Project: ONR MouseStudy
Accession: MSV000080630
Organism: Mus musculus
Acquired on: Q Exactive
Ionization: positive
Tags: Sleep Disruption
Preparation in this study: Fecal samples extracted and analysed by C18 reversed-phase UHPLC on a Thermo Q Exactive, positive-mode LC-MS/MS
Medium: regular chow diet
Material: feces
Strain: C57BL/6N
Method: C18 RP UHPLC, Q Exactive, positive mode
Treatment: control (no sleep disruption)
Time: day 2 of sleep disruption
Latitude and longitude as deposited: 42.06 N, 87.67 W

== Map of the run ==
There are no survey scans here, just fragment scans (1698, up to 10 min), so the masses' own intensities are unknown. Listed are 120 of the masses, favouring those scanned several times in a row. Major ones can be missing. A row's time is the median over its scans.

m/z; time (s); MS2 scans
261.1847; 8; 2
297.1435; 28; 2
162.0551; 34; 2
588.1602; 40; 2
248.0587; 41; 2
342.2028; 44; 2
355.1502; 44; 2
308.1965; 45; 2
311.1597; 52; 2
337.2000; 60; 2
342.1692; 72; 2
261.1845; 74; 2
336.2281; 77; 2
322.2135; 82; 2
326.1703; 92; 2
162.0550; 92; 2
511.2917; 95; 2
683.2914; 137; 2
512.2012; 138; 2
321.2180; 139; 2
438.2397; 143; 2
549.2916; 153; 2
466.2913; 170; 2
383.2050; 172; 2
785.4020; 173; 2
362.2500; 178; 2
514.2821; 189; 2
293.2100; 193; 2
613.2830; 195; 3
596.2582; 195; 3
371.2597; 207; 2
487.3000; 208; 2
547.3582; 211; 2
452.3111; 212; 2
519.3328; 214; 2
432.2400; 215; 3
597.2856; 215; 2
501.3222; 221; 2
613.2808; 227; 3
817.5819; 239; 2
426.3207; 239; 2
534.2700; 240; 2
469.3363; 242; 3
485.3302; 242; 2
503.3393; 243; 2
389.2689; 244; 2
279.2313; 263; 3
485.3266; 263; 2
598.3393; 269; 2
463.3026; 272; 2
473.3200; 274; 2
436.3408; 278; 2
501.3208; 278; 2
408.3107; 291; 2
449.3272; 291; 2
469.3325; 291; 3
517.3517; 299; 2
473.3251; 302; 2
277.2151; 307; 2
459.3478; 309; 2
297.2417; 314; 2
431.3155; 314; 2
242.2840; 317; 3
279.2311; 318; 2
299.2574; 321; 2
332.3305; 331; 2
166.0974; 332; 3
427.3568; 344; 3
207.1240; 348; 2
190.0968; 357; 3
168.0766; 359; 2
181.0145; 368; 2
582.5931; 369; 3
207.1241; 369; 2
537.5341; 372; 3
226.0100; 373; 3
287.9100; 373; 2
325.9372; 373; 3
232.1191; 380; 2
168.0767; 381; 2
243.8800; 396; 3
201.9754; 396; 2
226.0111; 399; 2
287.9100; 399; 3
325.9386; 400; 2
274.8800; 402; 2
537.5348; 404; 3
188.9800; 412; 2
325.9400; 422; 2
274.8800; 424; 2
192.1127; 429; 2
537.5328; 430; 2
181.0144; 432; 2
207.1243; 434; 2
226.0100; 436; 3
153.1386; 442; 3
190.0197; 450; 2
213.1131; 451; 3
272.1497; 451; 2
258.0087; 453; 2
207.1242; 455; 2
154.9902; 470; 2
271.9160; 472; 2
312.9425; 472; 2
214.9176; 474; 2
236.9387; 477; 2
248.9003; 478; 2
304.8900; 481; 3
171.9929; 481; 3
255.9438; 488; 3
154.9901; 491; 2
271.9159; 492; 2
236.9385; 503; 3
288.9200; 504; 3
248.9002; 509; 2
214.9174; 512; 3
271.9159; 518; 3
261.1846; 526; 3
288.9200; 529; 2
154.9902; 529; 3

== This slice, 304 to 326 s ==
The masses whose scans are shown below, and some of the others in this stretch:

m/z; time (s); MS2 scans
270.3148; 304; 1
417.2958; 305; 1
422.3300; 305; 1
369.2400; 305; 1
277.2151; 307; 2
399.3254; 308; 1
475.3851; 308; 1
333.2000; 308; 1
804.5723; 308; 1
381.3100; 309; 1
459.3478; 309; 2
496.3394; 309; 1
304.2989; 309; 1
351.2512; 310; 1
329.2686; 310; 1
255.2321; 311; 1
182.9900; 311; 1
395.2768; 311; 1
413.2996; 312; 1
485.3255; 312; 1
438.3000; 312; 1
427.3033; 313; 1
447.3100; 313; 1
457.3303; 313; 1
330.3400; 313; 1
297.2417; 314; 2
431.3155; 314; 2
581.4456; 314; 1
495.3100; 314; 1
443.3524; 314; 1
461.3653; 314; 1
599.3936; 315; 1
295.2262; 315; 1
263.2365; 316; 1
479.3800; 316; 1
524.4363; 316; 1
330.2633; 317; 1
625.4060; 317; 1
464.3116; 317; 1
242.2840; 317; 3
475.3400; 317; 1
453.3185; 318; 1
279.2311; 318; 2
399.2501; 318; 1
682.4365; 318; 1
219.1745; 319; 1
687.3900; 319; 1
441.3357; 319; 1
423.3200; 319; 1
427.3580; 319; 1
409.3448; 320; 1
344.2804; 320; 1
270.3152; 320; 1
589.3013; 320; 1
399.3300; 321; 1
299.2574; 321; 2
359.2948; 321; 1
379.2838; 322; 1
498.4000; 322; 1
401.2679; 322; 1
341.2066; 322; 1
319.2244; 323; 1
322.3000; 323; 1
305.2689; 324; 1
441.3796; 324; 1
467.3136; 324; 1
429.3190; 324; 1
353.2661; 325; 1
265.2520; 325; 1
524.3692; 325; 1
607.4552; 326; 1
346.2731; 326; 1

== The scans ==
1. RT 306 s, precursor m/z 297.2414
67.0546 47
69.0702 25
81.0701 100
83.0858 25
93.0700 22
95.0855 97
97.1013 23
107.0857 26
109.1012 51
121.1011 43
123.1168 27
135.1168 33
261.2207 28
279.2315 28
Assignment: Tentatively the lipid FA 18:1;O2 (C18H34O4, [M+H-H2O]+). Estimated probability 0.55.
Fragment ions:
- 279.2315: C18H31O2+
- 261.2207: C18H29O+
- 135.1168: C10H15+
- 123.1168: C9H15+
- 121.1011: C9H13+
- 109.1012: C8H13+
- 107.0857: C8H11+
- 97.1013: C7H13+
- 95.0855: C7H11+
- 93.0700: C7H9+
- 83.0858: C6H11+
- 81.0701: C6H9+
- 69.0702: C5H9+
- 67.0546: C5H7+

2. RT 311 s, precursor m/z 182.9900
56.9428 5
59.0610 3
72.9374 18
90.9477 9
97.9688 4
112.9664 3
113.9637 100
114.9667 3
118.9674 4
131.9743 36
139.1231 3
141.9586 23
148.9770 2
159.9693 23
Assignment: Likely inorganic or metal-containing ion. Estimated probability 0.80.

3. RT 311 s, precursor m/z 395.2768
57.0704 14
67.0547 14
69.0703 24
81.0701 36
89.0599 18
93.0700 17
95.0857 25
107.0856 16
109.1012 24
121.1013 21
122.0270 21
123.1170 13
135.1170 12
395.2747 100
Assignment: By mass alone: 135.1170 C10H15+, 123.1170 C9H15+, 121.1013 C9H13+, 109.1012 C8H13+, 107.0856 C8H11+, 95.0857 C7H11+, 93.0700 C7H9+, 89.0599 C4H9O2+, 81.0701 C6H9+, 69.0703 C5H9+, 67.0547 C5H7+, 57.0704 C4H9+. Often a marker: 89.0599 (polyethylene glycol unit); isomers are possible.

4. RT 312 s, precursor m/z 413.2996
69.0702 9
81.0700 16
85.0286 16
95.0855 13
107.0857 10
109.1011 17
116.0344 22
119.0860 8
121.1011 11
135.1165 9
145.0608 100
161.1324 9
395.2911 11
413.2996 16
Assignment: Formula candidates: C22H41N2O5+ 0.80. If right, neutral C22H40N2O5, [M+H]+. Under C22H41N2O5+: fragment formulas: 395.2911 C22H39N2O4+, 161.1324 C12H17+, 145.0608 C5H9N2O3+, 135.1165 C10H15+, 121.1011 C9H13+, 119.0860 C9H11+, 116.0344 C4H6NO3+, 109.1011 C8H13+, 107.0857 C8H11+, 95.0855 C7H11+, 85.0286 C4H5O2+, 81.0700 C6H9+, 69.0702 C5H9+. Precursor loses H2O to 395.2911.

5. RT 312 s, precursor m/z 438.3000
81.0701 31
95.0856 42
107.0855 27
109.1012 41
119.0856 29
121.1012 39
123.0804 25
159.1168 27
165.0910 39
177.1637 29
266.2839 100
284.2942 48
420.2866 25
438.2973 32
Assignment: Likely the lipid LPE O-16:1 (C21H44NO6P, [M+H]+). A better scan would help confirm this. Estimated probability 0.72.
Fragment ions:
- 438.2973: C21H45NO6P+ (precursor)
- 420.2866: C21H43NO5P+
- 284.2942: C18H38NO+
- 266.2839: C18H36N+
- 177.1637: C13H21+
- 165.0910: C10H13O2+
- 159.1168: C12H15+
- 123.0804: C8H11O+
- 121.1012: C9H13+
- 119.0856: C9H11+
- 109.1012: C8H13+
- 107.0855: C8H11+
- 95.0856: C7H11+
- 81.0701: C6H9+

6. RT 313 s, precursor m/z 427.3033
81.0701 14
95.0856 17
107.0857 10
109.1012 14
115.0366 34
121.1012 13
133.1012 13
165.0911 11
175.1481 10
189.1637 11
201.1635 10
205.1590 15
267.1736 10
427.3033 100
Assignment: By mass alone: 133.1012 C10H13+, 121.1012 C9H13+, 109.1012 C8H13+, 107.0857 C8H11+, 95.0856 C7H11+, 81.0701 C6H9+.

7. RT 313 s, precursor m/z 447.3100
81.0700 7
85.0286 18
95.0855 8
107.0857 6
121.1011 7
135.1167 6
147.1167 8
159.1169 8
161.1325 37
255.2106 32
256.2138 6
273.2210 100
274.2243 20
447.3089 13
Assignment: Likely formula C27H42O5 ([M+H]+, ion C27H43O5+). Estimated probability 0.94.
Fragment ions:
- 447.3089: C27H43O5+ (precursor)
- 273.2210: C19H29O+
- 255.2106: C19H27+
- 161.1325: C12H17+
- 159.1169: C12H15+
- 147.1167: C11H15+
- 135.1167: C10H15+
- 121.1011: C9H13+
- 107.0857: C8H11+
- 95.0855: C7H11+
- 85.0286: C4H5O2+
- 81.0700: C6H9+

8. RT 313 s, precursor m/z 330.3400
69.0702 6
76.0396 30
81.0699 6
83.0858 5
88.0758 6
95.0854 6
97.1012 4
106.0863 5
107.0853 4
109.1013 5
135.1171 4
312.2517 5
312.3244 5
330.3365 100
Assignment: By mass alone: 109.1013 C8H13+, 107.0853 C8H11+, 106.0863 C4H12NO2+, 97.1012 C7H13+, 95.0854 C7H11+, 88.0758 C4H10NO+, 83.0858 C6H11+, 81.0699 C6H9+, 76.0396 C2H6NO2+, 69.0702 C5H9+.

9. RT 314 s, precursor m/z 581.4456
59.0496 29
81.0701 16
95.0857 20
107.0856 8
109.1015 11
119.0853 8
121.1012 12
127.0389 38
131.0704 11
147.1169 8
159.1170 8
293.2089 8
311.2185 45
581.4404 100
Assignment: By mass alone: 159.1170 C12H15+, 147.1169 C11H15+, 121.1012 C9H13+, 119.0853 C9H11+, 109.1015 C8H13+, 107.0856 C8H11+, 95.0857 C7H11+, 81.0701 C6H9+, 59.0496 C3H7O+.

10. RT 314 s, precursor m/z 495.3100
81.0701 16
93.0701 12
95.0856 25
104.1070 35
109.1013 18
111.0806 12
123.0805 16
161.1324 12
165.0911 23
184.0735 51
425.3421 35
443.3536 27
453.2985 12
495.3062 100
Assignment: Precursor loses C2H2O to 453.2985. By mass alone: 161.1324 C12H17+, 109.1013 C8H13+, 104.1070 C5H14NO+, 95.0856 C7H11+, 93.0701 C7H9+, 81.0701 C6H9+. Often a marker: 104.1070 (choline); isomers are possible.

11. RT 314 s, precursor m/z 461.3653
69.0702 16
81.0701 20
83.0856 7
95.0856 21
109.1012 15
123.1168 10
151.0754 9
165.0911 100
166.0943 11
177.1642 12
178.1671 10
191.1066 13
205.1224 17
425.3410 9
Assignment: The ion is C29H49O4+. Estimated probability 0.92. Likely class: Prenol lipids. A better scan would help confirm this.
Fragment ions:
- 425.3410: C29H45O2+
- 205.1224: C13H17O2+
- 191.1066: C12H15O2+
- 177.1642: C13H21+
- 165.0911: C10H13O2+
- 151.0754: C9H11O2+
- 123.1168: C9H15+
- 109.1012: C8H13+
- 95.0856: C7H11+
- 83.0856: C6H11+
- 81.0701: C6H9+
- 69.0702: C5H9+
Structure candidates for C29H48O4 [M+H]+, most likely first:
- 13'-carboxy-alpha-tocopherol, Cc1c(C)c2c(c(C)c1O)CCC(C)(CCCC(C)CCCC(C)CCCC(C)C(=O)O)O2, p=0.24
- other, p=0.76

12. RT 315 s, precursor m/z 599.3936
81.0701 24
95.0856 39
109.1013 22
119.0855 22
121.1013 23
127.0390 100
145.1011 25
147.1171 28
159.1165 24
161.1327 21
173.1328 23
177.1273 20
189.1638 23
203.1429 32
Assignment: Likely formula C36H54O7 ([M+H]+, ion C36H55O7+). Estimated probability 0.72.
Fragment ions:
- 203.1429: C14H19O+
- 189.1638: C14H21+
- 177.1273: C12H17O+
- 173.1328: C13H17+
- 161.1327: C12H17+
- 159.1165: C12H15+
- 147.1171: C11H15+
- 145.1011: C11H13+
- 127.0390: C6H7O3+
- 121.1013: C9H13+
- 119.0855: C9H11+
- 109.1013: C8H13+
- 95.0856: C7H11+
- 81.0701: C6H9+

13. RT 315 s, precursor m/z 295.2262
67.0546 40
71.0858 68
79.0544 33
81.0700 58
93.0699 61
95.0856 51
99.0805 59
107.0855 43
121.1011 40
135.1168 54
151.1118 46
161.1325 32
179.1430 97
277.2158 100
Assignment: Likely formula C18H30O3 ([M+H]+, ion C18H31O3+). Estimated probability 0.97. Likely class: Fatty Acyls.
Fragment ions:
- 277.2158: C18H29O2+
- 179.1430: C12H19O+
- 161.1325: C12H17+
- 151.1118: C10H15O+
- 135.1168: C10H15+
- 121.1011: C9H13+
- 107.0855: C8H11+
- 99.0805: C6H11O+
- 95.0856: C7H11+
- 93.0699: C7H9+
- 81.0700: C6H9+
- 79.0544: C6H7+
- 71.0858: C5H11+
- 67.0546: C5H7+

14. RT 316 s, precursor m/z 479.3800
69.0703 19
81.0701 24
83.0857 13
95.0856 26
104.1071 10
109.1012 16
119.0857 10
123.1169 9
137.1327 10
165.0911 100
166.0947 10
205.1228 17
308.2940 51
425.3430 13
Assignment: By mass alone: 137.1327 C10H17+, 123.1169 C9H15+, 119.0857 C9H11+, 109.1012 C8H13+, 104.1071 C5H14NO+, 95.0856 C7H11+, 83.0857 C6H11+, 81.0701 C6H9+, 69.0703 C5H9+.

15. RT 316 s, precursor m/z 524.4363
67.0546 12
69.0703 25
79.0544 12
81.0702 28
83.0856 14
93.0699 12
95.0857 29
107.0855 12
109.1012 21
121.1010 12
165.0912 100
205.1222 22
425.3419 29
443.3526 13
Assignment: By mass alone: 121.1010 C9H13+, 109.1012 C8H13+, 107.0855 C8H11+, 95.0857 C7H11+, 93.0699 C7H9+, 83.0856 C6H11+, 81.0702 C6H9+, 79.0544 C6H7+, 69.0703 C5H9+, 67.0546 C5H7+.

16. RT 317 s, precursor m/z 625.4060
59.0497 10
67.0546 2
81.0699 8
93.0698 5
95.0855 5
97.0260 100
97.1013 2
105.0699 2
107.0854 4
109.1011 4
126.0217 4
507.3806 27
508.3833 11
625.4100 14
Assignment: Likely formula C36H58O7 ([M+Na]+, ion C36H58NaO7+). Estimated probability 0.77.
Fragment ions:
- 625.4100: C36H58NaO7+ (precursor)
- 109.1011: C8H13+
- 97.0260: C3H6NaO2+
- 95.0855: C7H11+
- 93.0698: C7H9+
- 81.0699: C6H9+
- 59.0497: C3H7O+

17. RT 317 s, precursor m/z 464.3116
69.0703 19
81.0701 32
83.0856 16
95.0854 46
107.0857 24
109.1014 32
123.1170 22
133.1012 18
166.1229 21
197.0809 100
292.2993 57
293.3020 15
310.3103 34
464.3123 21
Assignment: Tentative composition C23H47NO6P+. Estimated probability 0.87. Likely class: Glycerophospholipids. A better scan would help confirm this.
Fragment ions:
- 464.3123: C23H47NO6P+ (precursor)
- 310.3103: C20H40NO+
- 292.2993: C20H38N+
- 166.1229: C10H16NO+
- 133.1012: C10H13+
- 123.1170: C9H15+
- 109.1014: C8H13+
- 107.0857: C8H11+
- 95.0854: C7H11+
- 83.0856: C6H11+
- 81.0701: C6H9+
- 69.0703: C5H9+

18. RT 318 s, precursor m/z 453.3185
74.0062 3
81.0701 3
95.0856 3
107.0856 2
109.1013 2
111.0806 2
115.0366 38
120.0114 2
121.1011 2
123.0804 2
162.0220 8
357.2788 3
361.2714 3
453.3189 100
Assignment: Tentative composition C24H46NaO6+. Estimated probability 0.54.
Fragment ions:
- 453.3189: C24H46NaO6+ (precursor)
- 123.0804: C8H11O+
- 121.1011: C9H13+
- 115.0366: C3H8NaO3+
- 111.0806: C7H11O+
- 109.1013: C8H13+
- 107.0856: C8H11+
- 95.0856: C7H11+
- 81.0701: C6H9+

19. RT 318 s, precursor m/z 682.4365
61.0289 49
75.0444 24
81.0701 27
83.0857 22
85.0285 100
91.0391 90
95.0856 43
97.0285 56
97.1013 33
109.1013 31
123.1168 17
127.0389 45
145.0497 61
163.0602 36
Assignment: Likely formula C33H60O13 ([M+NH4]+, ion C33H64NO13+). Estimated probability 0.91.
Fragment ions:
- 163.0602: C6H11O5+
- 145.0497: C6H9O4+
- 127.0389: C6H7O3+
- 123.1168: C9H15+
- 109.1013: C8H13+
- 97.1013: C7H13+
- 97.0285: C5H5O2+
- 95.0856: C7H11+
- 91.0391: C3H7O3+
- 85.0285: C4H5O2+
- 83.0857: C6H11+
- 81.0701: C6H9+
- 75.0444: C3H7O2+
- 61.0289: C2H5O2+

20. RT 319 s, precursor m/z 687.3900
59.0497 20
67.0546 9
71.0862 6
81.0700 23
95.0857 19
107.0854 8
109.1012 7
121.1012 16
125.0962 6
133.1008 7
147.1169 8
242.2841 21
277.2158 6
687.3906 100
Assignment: Comes out with scan 19, and together they fit one molecule, C33H60O13, as [M+NH4]+ there and [M+Na]+ here. The ion is then C33H60NaO13+.
Fragment ions:
- 687.3906: C33H60NaO13+ (precursor)
- 147.1169: C11H15+
- 133.1008: C10H13+
- 125.0962: C8H13O+
- 121.1012: C9H13+
- 109.1012: C8H13+
- 107.0854: C8H11+
- 95.0857: C7H11+
- 81.0700: C6H9+
- 71.0862: C5H11+
- 67.0546: C5H7+
- 59.0497: C3H7O+

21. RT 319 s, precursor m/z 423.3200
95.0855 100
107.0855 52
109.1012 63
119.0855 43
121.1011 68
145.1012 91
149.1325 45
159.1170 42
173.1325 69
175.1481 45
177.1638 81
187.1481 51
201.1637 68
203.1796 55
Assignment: Formula candidates: C24H43N2O4+ 0.33. By mass alone: 173.1325 C13H17+, 159.1170 C12H15+, 149.1325 C11H17+, 145.1012 C11H13+, 121.1011 C9H13+, 119.0855 C9H11+, 109.1012 C8H13+, 107.0855 C8H11+, 95.0855 C7H11+.

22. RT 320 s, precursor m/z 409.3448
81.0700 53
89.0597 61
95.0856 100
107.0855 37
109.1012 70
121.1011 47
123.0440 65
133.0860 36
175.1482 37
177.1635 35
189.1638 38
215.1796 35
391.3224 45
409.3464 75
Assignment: Tentative composition C29H45O+. Estimated probability 0.66.
Fragment ions:
- 409.3464: C29H45O+ (precursor)
- 215.1796: C16H23+
- 189.1638: C14H21+
- 177.1635: C13H21+
- 175.1482: C13H19+
- 121.1011: C9H13+
- 109.1012: C8H13+
- 107.0855: C8H11+
- 95.0856: C7H11+
- 81.0700: C6H9+

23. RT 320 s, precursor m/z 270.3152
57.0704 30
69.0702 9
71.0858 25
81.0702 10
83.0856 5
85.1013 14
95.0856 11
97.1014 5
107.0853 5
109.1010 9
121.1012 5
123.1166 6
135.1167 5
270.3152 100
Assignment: The ion is C18H40N+. A better scan would help confirm this. Estimated probability 0.94.
Fragment ions:
- 270.3152: C18H40N+ (precursor)
- 97.1014: C7H13+
- 85.1013: C6H13+
- 83.0856: C6H11+
- 71.0858: C5H11+
- 69.0702: C5H9+
- 57.0704: C4H9+
Structure candidates for C18H36 [M+NH4]+, most likely first:
- 15-methylheptadec-1-ene, C=CCCCCCCCCCCCCC(C)CC, p=0.10
- other, p=0.90

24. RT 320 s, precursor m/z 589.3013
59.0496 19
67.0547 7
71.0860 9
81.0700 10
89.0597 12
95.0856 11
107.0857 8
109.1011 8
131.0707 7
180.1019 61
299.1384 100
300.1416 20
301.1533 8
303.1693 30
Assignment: Likely formula C33H40N4O6 ([M+H]+, ion C33H41N4O6+). Estimated probability 0.91. Likely class: Tetrapyrroles and derivatives.
Fragment ions:
- 303.1693: C17H23N2O3+
- 301.1533: C17H21N2O3+
- 299.1384: C17H19N2O3+
- 180.1019: C10H14NO2+
- 131.0707: C6H11O3+
- 109.1011: C8H13+
- 107.0857: C8H11+
- 95.0856: C7H11+
- 81.0700: C6H9+
- 71.0860: C5H11+
- 67.0547: C5H7+
- 59.0496: C3H7O+

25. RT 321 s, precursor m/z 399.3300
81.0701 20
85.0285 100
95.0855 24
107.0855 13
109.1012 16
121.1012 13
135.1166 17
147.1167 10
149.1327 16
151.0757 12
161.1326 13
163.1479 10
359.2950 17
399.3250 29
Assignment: By mass alone: 163.1479 C12H19+, 161.1326 C12H17+, 149.1327 C11H17+, 147.1167 C11H15+, 135.1166 C10H15+, 121.1012 C9H13+, 109.1012 C8H13+, 107.0855 C8H11+, 95.0855 C7H11+, 85.0285 C4H5O2+, 81.0701 C6H9+.

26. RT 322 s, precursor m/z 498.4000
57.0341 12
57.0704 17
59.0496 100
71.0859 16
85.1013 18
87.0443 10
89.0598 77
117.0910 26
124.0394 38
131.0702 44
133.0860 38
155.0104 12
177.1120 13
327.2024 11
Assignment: The ion is C25H56NO8+. Estimated probability 0.99. Likely class: Organooxygen compounds.
Fragment ions:
- 327.2024: C14H31O8+
- 177.1120: C8H17O4+
- 133.0860: C6H13O3+
- 131.0702: C6H11O3+
- 117.0910: C6H13O2+
- 89.0598: C4H9O2+
- 87.0443: C4H7O2+
- 85.1013: C6H13+
- 71.0859: C5H11+
- 59.0496: C3H7O+
- 57.0704: C4H9+
- 57.0341: C3H5O+

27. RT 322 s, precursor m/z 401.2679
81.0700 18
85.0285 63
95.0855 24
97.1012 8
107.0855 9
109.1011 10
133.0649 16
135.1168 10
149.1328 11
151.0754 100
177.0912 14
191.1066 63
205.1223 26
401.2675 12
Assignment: Likely formula C25H36O4 ([M+H]+, ion C25H37O4+). Estimated probability 0.89. Likely class: Prenol lipids.
Fragment ions:
- 401.2675: C25H37O4+ (precursor)
- 205.1223: C13H17O2+
- 191.1066: C12H15O2+
- 177.0912: C11H13O2+
- 151.0754: C9H11O2+
- 149.1328: C11H17+
- 135.1168: C10H15+
- 133.0649: C9H9O+
- 109.1011: C8H13+
- 107.0855: C8H11+
- 97.1012: C7H13+
- 95.0855: C7H11+
- 85.0285: C4H5O2+
- 81.0700: C6H9+
Structure candidates for C25H36O4 [M+H]+, most likely first:
- 11'-carboxy-gamma-tocotrienol, CC(=CCCC1(C)CCc2cc(O)c(C)c(C)c2O1)CCC=C(C)CCC(=O)O, p=0.51
- CCCOC(=O)C(C)=CCCC(C)=CCCC1(C)CCc2cc(O)cc(C)c2O1, p=0.08
- other, p=0.41

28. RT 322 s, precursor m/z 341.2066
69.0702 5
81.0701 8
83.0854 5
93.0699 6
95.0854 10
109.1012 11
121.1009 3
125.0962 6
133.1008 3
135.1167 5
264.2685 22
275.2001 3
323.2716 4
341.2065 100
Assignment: Tentative composition C20H30NaO3+. This spectrum alone may not be enough to confirm it. Estimated probability 0.58.
Fragment ions:
- 341.2065: C20H30NaO3+ (precursor)
- 135.1167: C10H15+
- 133.1008: C10H13+
- 125.0962: C8H13O+
- 121.1009: C9H13+
- 109.1012: C8H13+
- 95.0854: C7H11+
- 93.0699: C7H9+
- 83.0854: C6H11+
- 81.0701: C6H9+
- 69.0702: C5H9+

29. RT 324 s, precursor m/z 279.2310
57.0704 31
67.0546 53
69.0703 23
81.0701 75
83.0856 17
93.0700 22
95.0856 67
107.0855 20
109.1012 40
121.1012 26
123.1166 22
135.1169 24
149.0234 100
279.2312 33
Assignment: This mass peaks at the same time as that of scan 1, and together they fit one molecule, C18H34O4, as [M+H-H2O]+ there and [M+H-2H2O]+ here. So this ion is probably C18H31O2+.
Fragment ions:
- 279.2312: C18H31O2+ (precursor)
- 135.1169: C10H15+
- 123.1166: C9H15+
- 121.1012: C9H13+
- 109.1012: C8H13+
- 107.0855: C8H11+
- 95.0856: C7H11+
- 93.0700: C7H9+
- 83.0856: C6H11+
- 81.0701: C6H9+
- 69.0703: C5H9+
- 67.0546: C5H7+
- 57.0704: C4H9+

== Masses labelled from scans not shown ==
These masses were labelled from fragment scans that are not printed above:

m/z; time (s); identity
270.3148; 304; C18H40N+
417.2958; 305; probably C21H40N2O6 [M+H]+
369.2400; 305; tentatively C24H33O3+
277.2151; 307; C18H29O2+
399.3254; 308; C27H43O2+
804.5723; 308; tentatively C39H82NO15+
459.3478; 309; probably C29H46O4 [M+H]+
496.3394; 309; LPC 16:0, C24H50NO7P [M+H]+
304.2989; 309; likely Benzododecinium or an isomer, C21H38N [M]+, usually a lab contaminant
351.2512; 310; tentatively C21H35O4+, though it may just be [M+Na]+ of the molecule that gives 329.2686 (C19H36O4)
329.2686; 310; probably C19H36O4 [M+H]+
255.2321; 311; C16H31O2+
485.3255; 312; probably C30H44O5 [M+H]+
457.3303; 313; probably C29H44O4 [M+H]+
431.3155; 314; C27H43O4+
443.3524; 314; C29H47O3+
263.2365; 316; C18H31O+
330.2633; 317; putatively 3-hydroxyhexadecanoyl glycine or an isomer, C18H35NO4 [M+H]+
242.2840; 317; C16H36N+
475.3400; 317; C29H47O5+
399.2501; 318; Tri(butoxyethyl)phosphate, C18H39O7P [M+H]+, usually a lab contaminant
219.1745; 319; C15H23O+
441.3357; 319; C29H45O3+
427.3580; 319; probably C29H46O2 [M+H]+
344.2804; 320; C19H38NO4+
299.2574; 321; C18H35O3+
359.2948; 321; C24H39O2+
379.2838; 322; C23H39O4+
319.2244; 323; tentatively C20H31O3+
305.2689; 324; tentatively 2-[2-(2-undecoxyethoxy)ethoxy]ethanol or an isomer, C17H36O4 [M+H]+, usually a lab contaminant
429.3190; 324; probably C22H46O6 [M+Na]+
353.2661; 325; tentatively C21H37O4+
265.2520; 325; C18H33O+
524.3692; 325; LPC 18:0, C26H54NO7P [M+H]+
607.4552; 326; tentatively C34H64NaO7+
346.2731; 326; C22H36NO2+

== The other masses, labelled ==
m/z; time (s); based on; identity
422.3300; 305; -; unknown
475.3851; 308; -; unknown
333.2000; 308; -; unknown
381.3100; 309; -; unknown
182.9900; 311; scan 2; probably an inorganic or metal-containing ion
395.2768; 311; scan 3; unknown
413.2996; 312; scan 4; unknown
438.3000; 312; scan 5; likely LPE O-16:1, C21H44NO6P [M+H]+
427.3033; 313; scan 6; unknown
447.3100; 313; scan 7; probably C27H42O5 [M+H]+
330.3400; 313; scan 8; unknown
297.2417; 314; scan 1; tentatively FA 18:1;O2, C18H34O4 [M+H-H2O]+
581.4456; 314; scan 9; unknown
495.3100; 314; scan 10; unknown
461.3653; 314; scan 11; probably C29H49O4+
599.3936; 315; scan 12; probably C36H54O7 [M+H]+
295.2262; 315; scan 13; probably C18H30O3 [M+H]+
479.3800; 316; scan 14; unknown
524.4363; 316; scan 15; unknown
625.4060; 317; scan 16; probably C36H58O7 [M+Na]+
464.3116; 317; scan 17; tentatively C23H47NO6P+
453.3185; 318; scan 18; tentatively C24H46NaO6+
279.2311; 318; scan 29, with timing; probably [M+H-2H2O]+ of the molecule that gives 297.2417 (tentatively FA 18:1;O2)
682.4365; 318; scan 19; probably C33H60O13 [M+NH4]+
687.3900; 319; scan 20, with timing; probably [M+Na]+ of the molecule that gives 682.4365 (C33H60O13)
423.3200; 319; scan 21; unknown
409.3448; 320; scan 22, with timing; probably [M+H-H2O]+ of the molecule that gives 427.3580 (C29H46O2)
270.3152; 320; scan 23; probably C18H40N+
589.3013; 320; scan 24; probably C33H40N4O6 [M+H]+
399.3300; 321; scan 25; unknown
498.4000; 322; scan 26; C25H56NO8+
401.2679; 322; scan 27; probably C25H36O4 [M+H]+
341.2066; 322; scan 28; tentatively C20H30NaO3+
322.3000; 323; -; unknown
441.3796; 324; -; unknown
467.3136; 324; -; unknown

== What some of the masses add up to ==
- At 314 s, 2 masses probably come from one molecule, tentatively FA 18:1;O2 (C18H34O4): 297.2417 [M+H-H2O]+ and 279.2311 [M+H-2H2O]+.
- At 318 s, 2 masses probably come from one molecule, C33H60O13: 682.4365 [M+NH4]+ and 687.3900 [M+Na]+.
- At 319 s, 2 masses probably come from one molecule, C29H46O2: 427.3580 [M+H]+ and 409.3448 [M+H-H2O]+.